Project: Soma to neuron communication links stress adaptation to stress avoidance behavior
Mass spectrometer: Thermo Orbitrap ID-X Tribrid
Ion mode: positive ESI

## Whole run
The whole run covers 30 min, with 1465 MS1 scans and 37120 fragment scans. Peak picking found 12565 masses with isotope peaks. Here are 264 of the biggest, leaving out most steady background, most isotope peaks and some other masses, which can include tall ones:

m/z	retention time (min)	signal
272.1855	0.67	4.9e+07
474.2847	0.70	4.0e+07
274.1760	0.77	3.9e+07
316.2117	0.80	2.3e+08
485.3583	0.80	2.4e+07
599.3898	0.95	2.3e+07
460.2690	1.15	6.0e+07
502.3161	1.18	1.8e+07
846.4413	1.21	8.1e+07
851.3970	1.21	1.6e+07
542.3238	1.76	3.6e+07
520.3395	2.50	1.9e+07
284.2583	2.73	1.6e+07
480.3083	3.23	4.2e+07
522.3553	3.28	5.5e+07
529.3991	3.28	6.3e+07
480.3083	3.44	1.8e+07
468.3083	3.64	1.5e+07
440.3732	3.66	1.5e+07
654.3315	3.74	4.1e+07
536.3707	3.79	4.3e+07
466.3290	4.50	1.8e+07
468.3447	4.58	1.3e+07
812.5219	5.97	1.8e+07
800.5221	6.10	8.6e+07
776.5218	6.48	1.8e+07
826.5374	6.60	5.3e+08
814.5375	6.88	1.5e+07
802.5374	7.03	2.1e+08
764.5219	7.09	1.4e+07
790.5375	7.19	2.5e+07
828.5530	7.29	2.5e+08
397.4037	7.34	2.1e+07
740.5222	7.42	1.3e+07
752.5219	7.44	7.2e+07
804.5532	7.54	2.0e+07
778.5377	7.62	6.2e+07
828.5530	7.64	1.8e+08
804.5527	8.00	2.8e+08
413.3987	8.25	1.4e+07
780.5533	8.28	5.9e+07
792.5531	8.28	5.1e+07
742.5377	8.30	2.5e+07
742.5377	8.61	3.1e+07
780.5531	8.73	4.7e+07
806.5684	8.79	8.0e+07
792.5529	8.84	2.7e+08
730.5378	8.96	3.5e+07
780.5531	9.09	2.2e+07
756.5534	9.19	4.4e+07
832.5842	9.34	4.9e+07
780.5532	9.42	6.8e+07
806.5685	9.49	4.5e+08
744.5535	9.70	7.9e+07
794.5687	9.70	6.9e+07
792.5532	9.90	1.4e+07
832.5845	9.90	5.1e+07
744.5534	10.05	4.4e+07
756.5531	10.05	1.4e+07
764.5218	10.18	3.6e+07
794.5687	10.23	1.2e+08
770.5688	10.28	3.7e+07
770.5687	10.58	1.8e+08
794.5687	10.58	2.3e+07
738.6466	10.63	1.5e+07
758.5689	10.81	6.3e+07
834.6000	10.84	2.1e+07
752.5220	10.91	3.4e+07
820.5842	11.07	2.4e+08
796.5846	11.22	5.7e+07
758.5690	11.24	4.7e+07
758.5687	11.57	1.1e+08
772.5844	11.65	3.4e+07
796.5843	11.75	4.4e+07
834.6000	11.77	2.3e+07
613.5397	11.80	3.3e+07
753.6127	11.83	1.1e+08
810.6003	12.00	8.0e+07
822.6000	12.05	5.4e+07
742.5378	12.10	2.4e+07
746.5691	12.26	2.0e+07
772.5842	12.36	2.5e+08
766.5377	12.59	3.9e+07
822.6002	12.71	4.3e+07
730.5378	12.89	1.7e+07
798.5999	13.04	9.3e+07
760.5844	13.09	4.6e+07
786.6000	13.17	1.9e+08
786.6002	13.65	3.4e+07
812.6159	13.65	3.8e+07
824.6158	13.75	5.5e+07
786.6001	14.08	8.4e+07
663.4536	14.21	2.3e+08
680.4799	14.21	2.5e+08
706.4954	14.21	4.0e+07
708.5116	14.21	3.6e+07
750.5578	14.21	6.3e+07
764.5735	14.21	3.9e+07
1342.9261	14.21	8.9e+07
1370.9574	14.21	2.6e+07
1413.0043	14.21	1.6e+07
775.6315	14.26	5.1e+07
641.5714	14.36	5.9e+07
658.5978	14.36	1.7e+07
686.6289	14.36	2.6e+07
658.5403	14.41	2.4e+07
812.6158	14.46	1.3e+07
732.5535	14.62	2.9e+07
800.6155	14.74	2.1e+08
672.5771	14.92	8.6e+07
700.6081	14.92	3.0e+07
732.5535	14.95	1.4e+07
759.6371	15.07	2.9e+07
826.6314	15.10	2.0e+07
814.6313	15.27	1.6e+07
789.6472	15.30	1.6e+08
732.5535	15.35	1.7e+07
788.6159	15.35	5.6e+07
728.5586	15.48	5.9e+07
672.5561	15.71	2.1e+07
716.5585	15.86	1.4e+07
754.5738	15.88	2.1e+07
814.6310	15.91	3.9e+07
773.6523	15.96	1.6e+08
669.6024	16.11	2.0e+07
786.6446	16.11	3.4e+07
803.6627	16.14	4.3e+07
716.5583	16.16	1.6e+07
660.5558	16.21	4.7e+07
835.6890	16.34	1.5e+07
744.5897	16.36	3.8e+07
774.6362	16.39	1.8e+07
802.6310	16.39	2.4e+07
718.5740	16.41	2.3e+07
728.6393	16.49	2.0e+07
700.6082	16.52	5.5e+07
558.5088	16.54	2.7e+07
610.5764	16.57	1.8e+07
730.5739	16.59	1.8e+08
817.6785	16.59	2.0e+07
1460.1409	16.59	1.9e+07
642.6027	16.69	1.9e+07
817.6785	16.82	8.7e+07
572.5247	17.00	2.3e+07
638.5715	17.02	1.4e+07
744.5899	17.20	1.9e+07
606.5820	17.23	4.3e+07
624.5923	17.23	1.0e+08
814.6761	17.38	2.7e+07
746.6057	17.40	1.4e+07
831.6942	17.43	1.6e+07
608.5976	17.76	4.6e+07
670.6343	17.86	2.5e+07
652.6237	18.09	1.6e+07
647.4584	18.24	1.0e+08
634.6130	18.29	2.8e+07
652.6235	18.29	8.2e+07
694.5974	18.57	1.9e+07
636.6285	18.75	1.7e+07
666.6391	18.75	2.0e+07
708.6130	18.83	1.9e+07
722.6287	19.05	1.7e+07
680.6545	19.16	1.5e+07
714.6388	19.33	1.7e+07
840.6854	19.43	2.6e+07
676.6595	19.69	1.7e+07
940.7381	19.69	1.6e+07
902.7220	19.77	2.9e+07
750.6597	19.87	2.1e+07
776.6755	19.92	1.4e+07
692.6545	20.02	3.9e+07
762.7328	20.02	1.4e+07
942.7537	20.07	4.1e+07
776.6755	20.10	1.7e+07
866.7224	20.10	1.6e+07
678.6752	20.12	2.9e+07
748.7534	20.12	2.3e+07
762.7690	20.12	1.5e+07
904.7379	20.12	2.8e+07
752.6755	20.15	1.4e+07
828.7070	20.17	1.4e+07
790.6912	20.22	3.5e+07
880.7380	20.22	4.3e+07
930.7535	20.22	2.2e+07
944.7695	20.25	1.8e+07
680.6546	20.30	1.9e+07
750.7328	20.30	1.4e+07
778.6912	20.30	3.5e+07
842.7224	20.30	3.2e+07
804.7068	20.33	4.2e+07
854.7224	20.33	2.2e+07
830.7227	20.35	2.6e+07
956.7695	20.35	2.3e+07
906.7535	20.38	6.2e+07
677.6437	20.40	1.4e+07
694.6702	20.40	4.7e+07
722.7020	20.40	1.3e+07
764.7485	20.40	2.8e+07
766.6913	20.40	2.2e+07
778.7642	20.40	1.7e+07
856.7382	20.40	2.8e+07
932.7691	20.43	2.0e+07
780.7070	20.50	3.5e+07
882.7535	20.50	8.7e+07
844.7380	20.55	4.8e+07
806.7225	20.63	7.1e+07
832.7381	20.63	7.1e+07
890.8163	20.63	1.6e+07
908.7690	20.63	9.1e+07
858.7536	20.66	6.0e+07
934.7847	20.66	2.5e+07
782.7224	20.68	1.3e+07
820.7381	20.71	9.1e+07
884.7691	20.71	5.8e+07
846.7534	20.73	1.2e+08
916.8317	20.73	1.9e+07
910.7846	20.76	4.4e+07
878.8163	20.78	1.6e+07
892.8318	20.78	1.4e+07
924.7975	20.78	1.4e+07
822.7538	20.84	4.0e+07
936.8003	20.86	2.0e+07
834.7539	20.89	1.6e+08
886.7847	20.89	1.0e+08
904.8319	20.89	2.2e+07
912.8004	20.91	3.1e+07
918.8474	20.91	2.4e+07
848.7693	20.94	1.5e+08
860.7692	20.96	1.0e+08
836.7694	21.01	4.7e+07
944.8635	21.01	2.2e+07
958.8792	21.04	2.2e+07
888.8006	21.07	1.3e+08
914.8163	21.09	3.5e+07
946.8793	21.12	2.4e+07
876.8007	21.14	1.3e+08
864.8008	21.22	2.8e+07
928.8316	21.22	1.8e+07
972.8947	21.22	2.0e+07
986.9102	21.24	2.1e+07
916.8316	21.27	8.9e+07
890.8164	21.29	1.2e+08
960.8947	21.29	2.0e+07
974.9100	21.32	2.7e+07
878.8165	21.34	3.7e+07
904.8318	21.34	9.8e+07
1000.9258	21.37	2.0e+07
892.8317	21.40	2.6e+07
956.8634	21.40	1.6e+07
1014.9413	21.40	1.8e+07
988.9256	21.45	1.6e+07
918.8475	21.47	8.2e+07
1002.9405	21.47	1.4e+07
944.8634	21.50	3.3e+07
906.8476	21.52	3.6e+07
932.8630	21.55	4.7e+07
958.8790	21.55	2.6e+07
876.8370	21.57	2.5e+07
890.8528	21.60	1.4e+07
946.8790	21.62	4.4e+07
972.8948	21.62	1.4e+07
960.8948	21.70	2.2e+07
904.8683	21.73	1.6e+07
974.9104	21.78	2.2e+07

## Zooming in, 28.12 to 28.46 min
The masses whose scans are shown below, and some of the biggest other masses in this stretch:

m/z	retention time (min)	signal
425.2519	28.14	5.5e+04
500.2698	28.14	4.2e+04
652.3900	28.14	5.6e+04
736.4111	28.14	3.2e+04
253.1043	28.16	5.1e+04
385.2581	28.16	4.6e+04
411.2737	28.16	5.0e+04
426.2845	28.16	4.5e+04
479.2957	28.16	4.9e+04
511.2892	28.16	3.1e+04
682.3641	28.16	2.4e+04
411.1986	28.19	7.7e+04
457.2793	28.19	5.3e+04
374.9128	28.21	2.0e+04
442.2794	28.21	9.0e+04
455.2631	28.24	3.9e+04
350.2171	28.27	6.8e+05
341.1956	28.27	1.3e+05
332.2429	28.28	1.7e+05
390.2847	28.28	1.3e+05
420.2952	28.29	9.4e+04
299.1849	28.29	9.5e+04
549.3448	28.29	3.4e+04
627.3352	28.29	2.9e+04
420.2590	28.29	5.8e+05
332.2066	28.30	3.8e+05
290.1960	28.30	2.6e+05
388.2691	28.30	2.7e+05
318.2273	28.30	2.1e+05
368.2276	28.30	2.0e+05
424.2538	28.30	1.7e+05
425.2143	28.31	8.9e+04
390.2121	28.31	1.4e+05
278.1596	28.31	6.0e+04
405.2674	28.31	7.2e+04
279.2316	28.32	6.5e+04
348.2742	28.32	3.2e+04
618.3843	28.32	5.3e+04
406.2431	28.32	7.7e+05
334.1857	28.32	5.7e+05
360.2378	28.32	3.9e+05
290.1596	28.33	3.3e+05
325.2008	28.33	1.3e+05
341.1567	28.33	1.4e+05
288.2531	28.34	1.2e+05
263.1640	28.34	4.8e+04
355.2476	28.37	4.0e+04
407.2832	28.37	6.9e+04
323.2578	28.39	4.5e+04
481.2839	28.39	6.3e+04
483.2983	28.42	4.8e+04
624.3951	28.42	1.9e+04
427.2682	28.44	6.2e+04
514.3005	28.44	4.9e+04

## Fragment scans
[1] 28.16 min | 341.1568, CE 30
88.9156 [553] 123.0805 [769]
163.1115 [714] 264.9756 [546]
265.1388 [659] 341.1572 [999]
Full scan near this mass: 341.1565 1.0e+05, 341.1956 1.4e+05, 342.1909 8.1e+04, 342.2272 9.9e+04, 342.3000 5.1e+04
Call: Tentative composition C15H26NaO7+. This ion alone may not settle the call. The spectrum may be mixed.

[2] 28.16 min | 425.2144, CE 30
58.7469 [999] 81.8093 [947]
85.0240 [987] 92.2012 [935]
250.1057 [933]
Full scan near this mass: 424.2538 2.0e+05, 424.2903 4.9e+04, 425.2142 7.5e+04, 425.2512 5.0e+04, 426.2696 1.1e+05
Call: Tentative composition C20H34NaO8+. This ion alone may not settle the call. Some main peaks are unassigned, so the spectrum may be mixed. The spectrum may be mixed.

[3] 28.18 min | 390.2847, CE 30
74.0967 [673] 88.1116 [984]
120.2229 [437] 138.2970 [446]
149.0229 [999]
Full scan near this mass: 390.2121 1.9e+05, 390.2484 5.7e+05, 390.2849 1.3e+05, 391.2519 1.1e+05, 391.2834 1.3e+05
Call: Ion formula C20H40NO6+; adduct and structure open. This ion alone may not settle the call. (p = 0.93) The spectrum may be mixed.
Peaks: 74.0967 = C4H12N+ | 88.1116 = C5H14N+ | 149.0229 = C8H5O3+

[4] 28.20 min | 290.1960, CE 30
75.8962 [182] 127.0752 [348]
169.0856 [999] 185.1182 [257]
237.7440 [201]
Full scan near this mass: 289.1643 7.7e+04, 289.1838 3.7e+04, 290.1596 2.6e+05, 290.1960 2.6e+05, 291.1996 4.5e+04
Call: Tentative composition C14H28NO5+. This scan alone may not settle the call. Some main peaks are unassigned, so the spectrum may be mixed. The spectrum may be mixed.

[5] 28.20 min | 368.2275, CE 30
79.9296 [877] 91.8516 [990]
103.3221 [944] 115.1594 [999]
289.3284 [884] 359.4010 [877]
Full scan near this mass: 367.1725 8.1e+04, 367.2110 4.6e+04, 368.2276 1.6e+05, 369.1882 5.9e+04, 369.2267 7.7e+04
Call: Tentative composition C16H34NO8+. This ion alone may not settle the call. Some main peaks are unassigned, so the spectrum may be mixed.

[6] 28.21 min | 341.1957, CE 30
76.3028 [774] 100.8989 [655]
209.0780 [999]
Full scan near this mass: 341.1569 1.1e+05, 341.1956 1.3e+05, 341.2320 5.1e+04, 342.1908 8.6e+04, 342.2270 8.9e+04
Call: Tentative composition C18H29O6+. This scan alone may not settle the call. Some main peaks are unassigned, so the spectrum may be mixed. The spectrum may be mixed.

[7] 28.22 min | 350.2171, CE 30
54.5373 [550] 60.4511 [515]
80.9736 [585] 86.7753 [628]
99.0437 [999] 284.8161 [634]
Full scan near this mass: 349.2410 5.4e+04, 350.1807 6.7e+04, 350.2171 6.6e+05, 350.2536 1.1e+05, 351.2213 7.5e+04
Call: Ion formula C16H32NO7+; adduct and structure open. This scan alone may not settle the call. Some main peaks are unassigned, so the spectrum may be mixed.

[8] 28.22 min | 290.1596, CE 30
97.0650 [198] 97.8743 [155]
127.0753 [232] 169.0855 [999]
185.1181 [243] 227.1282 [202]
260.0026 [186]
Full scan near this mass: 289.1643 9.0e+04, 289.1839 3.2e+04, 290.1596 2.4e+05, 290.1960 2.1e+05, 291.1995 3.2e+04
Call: Ion C13H24NO6+, likely [M+NH4]+ of C13H20O6; structure open. (p = 0.91).
Peaks: 97.0650 = C6H9O+ | 127.0753 = C7H11O2+ | 169.0855 = C9H13O3+ | 227.1282 = C12H19O4+ loss of CH5NO2

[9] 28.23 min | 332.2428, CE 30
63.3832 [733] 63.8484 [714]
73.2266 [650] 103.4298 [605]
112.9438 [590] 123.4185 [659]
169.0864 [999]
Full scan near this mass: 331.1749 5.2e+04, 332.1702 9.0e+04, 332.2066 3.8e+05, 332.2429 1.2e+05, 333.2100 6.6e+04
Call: Tentative composition C17H34NO5+. This scan alone may not settle the call. Some main peaks are unassigned, so the spectrum may be mixed. The spectrum may be mixed.

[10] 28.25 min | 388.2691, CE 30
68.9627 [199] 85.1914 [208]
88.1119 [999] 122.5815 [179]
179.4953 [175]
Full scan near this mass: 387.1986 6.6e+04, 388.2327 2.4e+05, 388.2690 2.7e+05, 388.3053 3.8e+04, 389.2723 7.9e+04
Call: Tentative composition C20H38NO6+. This scan alone may not settle the call. (p = 0.88) The spectrum may be mixed.
Peaks: 88.1119 = C5H14N+

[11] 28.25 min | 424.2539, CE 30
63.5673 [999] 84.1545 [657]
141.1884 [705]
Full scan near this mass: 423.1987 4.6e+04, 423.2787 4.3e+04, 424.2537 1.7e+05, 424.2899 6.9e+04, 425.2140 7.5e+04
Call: Tentative composition C19H38NO9+. This ion alone may not settle the call. Some main peaks are unassigned, so the spectrum may be mixed.

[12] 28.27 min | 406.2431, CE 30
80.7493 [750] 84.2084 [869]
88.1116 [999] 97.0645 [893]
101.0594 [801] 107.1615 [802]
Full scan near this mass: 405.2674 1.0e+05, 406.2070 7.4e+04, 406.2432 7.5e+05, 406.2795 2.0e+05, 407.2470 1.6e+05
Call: Tentative composition C19H36NO8+. (p = 0.66).
Peaks: 88.1116 = C5H14N+ | 97.0645 = C6H9O+ | 101.0594 = C5H9O2+

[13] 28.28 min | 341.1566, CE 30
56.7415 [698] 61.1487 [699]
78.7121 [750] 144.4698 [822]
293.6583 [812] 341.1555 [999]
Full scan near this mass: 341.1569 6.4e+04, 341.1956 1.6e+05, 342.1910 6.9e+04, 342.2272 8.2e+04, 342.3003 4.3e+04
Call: Ion formula C15H26NaO7+; adduct and structure open. This ion alone may not settle the call. Some main peaks are unassigned, so the spectrum may be mixed. The spectrum may be mixed.

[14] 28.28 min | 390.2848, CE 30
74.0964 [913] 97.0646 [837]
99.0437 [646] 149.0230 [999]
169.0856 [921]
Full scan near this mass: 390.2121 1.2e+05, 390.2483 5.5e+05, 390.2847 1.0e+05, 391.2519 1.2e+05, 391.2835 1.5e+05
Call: Ion formula C20H40NO6+; adduct and structure open. This ion alone may not settle the call. (p = 0.91).
Peaks: 74.0964 = C4H12N+ | 97.0646 = C6H9O+ | 99.0437 = C5H7O2+ | 149.0230 = C8H5O3+ | 169.0856 = C9H13O3+

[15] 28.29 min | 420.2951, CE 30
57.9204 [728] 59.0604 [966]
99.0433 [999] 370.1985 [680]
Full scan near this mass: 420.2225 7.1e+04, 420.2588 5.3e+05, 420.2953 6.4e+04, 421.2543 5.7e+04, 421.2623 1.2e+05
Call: Tentative composition C21H42NO7+. This ion alone may not settle the call. Some main peaks are unassigned, so the spectrum may be mixed. The spectrum may be mixed.

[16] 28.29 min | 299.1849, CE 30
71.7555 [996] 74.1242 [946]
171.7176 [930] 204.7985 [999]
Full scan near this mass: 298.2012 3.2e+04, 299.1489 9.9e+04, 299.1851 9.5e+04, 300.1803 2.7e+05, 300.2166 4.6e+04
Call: Tentative composition C16H27O5+. This ion alone may not settle the call. Some main peaks are unassigned, so the spectrum may be mixed. The spectrum may be mixed.

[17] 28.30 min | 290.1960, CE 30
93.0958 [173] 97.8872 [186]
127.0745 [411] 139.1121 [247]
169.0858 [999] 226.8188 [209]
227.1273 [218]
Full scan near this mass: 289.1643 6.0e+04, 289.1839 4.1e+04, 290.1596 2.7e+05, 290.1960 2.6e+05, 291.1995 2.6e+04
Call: Tentative composition C14H28NO5+. This scan alone may not settle the call. Some main peaks are unassigned, so the spectrum may be mixed. The spectrum may be mixed.

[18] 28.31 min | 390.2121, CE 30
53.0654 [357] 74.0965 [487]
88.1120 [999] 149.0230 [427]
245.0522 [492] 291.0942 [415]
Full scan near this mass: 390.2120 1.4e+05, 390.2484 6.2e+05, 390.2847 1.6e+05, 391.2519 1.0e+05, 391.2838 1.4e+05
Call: Tentative composition C18H32NO8+. This scan alone may not settle the call. (p = 0.80) The spectrum may be mixed.
Peaks: 149.0230 = C8H5O3+ | 245.0522 = C9H11NO7+• | 291.0942 = C11H17NO8+•

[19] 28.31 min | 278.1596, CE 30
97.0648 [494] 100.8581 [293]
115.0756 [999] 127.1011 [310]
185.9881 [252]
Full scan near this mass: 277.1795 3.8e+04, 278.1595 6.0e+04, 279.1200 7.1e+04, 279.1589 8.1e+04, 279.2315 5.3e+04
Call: Tentative composition C12H24NO6+. (p = 0.67).
Peaks: 97.0648 = C6H9O+ | 115.0756 = C6H11O2+

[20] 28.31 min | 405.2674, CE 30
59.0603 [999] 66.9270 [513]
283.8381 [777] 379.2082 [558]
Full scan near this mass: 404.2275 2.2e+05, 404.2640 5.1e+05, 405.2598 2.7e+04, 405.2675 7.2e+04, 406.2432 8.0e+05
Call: Tentative composition C20H38NO7+. What was isolated is the M+1 isotope of that ion. The spectrum may be mixed.

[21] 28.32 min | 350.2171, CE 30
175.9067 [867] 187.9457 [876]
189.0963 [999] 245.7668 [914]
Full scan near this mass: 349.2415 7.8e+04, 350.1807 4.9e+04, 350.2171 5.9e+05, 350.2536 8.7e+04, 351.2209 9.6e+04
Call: Ion formula C16H32NO7+; adduct and structure open. This scan alone may not settle the call. Some main peaks are unassigned, so the spectrum may be mixed.

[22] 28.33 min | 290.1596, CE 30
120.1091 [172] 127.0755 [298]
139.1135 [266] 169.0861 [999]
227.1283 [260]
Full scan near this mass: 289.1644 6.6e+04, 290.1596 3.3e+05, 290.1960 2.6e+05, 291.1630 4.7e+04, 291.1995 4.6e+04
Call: Ion formula C13H24NO6+; adduct and structure open. (p = 0.96).
Peaks: 127.0755 = C7H11O2+ | 169.0861 = C9H13O3+ | 227.1283 = C12H19O4+ loss of CH5NO2

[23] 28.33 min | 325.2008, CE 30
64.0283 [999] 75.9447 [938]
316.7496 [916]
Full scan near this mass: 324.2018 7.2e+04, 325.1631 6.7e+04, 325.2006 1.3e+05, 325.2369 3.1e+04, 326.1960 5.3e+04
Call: Ion formula C18H29O5+; adduct and structure open. This scan alone may not settle the call. Some main peaks are unassigned, so the spectrum may be mixed.

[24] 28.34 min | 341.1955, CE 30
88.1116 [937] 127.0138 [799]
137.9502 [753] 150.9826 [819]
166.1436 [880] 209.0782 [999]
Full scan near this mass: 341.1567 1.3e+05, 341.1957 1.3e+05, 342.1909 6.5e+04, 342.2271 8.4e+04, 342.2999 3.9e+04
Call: Tentative composition C18H29O6+. This scan alone may not settle the call. Some main peaks are unassigned, so the spectrum may be mixed. The spectrum may be mixed.

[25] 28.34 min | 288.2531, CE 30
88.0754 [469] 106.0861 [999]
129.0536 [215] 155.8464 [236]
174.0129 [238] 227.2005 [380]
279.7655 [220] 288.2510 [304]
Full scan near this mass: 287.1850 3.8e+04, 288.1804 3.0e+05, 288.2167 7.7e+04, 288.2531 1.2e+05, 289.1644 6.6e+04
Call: [M+H]+ of C16H33NO3: Lauryl diethanolamide, CCCCCCCCCCCC(=O)N(CCO)CCO, or an isomer much like it. (p = 0.95). Class: Fatty Acyls.
Candidates for C16H33NO3 [M+H]+, with the chance of each: 0.15 Lauryl diethanolamide, CCCCCCCCCCCC(=O)N(CCO)CCO | 0.85 not listed
Peaks: 88.0754 = C4H10NO+ | 106.0861 = C4H12NO2+ | 129.0536 = C6H9O3+ | 227.2005 = C14H27O2+ loss of C2H7NO | 288.2510 = C16H34NO3+ precursor

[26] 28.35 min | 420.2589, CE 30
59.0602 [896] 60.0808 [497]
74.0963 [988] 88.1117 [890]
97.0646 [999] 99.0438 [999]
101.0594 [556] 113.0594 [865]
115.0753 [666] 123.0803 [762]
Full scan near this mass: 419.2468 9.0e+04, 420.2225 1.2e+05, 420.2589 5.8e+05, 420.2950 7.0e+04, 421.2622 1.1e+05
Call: Tentative composition C20H38NO8+. (p = 0.88).
Peaks: 97.0646 = C6H9O+ | 99.0438 = C5H7O2+ | 101.0594 = C5H9O2+ | 113.0594 = C6H9O2+ | 115.0753 = C6H11O2+ | 123.0803 = C8H11O+

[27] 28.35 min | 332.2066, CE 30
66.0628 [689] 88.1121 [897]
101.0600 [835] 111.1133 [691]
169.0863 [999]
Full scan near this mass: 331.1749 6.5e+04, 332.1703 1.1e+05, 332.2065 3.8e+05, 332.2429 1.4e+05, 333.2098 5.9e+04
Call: Ion formula C16H30NO6+; adduct and structure open. (p = 0.93).
Peaks: 88.1121 = C5H14N+ | 101.0600 = C5H9O2+ | 169.0863 = C9H13O3+

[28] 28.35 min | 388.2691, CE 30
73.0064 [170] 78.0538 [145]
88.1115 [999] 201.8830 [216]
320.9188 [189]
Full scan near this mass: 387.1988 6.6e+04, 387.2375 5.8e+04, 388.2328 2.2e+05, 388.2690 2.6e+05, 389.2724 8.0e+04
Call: Tentative composition C20H38NO6+. (p = 0.62) The spectrum may be mixed.
Candidates for C20H34O6 [M+NH4]+, with the chance of each: 0.20 TXB2, CCCCCC(O)C=CC1OC(O)CC(O)C1CC=CCCCC(=O)O | 0.80 not listed
Peaks: 78.0538 = C2H8NO2+ | 88.1115 = C5H14N+

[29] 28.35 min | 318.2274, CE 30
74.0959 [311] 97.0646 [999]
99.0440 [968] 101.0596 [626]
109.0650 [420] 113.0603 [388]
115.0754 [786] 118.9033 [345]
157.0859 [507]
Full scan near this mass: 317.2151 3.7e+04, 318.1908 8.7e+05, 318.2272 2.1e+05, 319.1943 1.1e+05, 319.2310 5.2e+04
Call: Tentative composition C16H32NO5+. (p = 0.83) The spectrum may be mixed.
Peaks: 74.0959 = C4H12N+ | 97.0646 = C6H9O+ | 99.0440 = C5H7O2+ | 101.0596 = C5H9O2+ | 109.0650 = C7H9O+ | 113.0603 = C6H9O2+ | 115.0754 = C6H11O2+ | 157.0859 = C8H13O3+

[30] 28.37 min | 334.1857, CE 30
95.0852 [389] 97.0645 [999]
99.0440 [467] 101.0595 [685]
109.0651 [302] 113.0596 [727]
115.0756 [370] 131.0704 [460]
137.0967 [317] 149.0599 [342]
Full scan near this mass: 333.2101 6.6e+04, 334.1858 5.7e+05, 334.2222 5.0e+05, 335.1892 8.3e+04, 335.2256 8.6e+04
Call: Ion C15H28NO7+, likely [M+NH4]+ of C15H24O7; structure open. (p = 0.86) The spectrum may be mixed.
Peaks: 95.0852 = C7H11+ | 97.0645 = C6H9O+ | 99.0440 = C5H7O2+ | 101.0595 = C5H9O2+ | 109.0651 = C7H9O+ | 113.0596 = C6H9O2+ | 115.0756 = C6H11O2+ | 131.0704 = C6H11O3+ | 137.0967 = C9H13O+ | 149.0599 = C9H9O2+

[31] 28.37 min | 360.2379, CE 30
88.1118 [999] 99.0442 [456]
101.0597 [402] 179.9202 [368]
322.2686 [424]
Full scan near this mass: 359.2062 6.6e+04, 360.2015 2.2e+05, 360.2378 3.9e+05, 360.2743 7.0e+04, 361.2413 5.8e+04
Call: Ion formula C18H34NO6+; adduct and structure open. (p = 0.92).
Peaks: 88.1118 = C5H14N+ | 99.0442 = C5H7O2+ | 101.0597 = C5H9O2+

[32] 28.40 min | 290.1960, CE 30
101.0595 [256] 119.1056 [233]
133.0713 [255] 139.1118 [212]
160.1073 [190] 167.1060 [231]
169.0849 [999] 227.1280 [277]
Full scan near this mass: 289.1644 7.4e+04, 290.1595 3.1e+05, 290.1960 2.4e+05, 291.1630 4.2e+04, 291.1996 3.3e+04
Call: Tentative composition C14H28NO5+. This scan alone may not settle the call. Some main peaks are unassigned, so the spectrum may be mixed. The spectrum may be mixed.

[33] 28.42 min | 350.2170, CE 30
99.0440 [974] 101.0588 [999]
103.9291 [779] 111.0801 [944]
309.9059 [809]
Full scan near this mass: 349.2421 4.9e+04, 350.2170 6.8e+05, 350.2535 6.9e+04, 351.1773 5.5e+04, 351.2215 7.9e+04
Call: Tentative composition C16H32NO7+. (p = 0.51).
Peaks: 99.0440 = C5H7O2+ | 101.0588 = C5H9O2+ | 111.0801 = C7H11O+

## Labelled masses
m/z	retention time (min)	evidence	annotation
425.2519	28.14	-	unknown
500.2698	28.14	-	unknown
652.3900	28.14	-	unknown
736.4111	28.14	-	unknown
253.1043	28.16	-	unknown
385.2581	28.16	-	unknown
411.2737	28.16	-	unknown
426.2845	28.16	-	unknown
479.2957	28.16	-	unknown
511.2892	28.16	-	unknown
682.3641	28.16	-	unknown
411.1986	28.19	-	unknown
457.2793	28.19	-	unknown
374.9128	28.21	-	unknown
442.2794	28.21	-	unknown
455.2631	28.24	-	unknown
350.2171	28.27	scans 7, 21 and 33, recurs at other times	probably C16H32NO7+ (the spectrum may be mixed) (perhaps background, or a peak's tail)
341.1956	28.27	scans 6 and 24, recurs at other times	tentatively C18H29O6+ (the spectrum may be mixed) (perhaps background, or a peak's tail)
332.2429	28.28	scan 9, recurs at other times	tentatively C17H34NO5+ (the spectrum may be mixed) (perhaps background, or a peak's tail)
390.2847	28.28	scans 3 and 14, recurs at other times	probably C20H40NO6+ (the spectrum may be mixed) (perhaps background, or a peak's tail)
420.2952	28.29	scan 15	tentatively C21H42NO7+ (the spectrum may be mixed)
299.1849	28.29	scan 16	tentatively C16H27O5+ (the spectrum may be mixed)
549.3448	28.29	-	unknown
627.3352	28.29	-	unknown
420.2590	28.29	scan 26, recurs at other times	tentatively C20H38NO8+ (perhaps background, or a peak's tail)
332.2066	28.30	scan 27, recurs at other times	C16H30NO6+ (perhaps background, or a peak's tail)
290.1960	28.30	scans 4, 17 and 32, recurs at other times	tentatively C14H28NO5+ (the spectrum may be mixed) (perhaps background, or a peak's tail)
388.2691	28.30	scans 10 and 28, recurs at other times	tentatively C20H38NO6+ (the spectrum may be mixed) (perhaps background, or a peak's tail)
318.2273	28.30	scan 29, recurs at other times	tentatively C16H32NO5+ (the spectrum may be mixed) (perhaps background, or a peak's tail)
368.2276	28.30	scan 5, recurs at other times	tentatively C16H34NO8+ (the spectrum may be mixed) (perhaps background, or a peak's tail)
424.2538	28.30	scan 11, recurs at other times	tentatively C19H38NO9+ (the spectrum may be mixed) (perhaps background, or a peak's tail)
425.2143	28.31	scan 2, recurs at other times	tentatively C20H34NaO8+ (the spectrum may be mixed) (perhaps background, or a peak's tail)
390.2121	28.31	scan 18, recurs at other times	tentatively C18H32NO8+ (the spectrum may be mixed) (perhaps background, or a peak's tail)
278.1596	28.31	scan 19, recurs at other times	tentatively C12H24NO6+ (perhaps background, or a peak's tail)
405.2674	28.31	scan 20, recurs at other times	perhaps an isotope peak of C20H38NO7+ (perhaps background, or a peak's tail)
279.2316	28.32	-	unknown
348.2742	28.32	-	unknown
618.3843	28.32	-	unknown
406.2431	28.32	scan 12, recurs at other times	tentatively C19H36NO8+ (perhaps background, or a peak's tail)
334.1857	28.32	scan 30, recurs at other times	probably C15H24O7 [M+NH4]+ (the spectrum may be mixed) (perhaps background, or a peak's tail)
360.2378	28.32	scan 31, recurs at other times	C18H34NO6+ (perhaps background, or a peak's tail)
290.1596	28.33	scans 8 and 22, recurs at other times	probably C13H20O6 [M+NH4]+ (perhaps background, or a peak's tail)
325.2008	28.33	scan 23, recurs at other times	probably C18H29O5+ (the spectrum may be mixed) (perhaps background, or a peak's tail)
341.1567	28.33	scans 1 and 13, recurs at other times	tentatively C15H26NaO7+ (the spectrum may be mixed) (perhaps background, or a peak's tail)
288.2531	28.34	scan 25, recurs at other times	Lauryl diethanolamide or an isomer, C16H33NO3 [M+H]+, usually a lab contaminant (perhaps background, or a peak's tail)
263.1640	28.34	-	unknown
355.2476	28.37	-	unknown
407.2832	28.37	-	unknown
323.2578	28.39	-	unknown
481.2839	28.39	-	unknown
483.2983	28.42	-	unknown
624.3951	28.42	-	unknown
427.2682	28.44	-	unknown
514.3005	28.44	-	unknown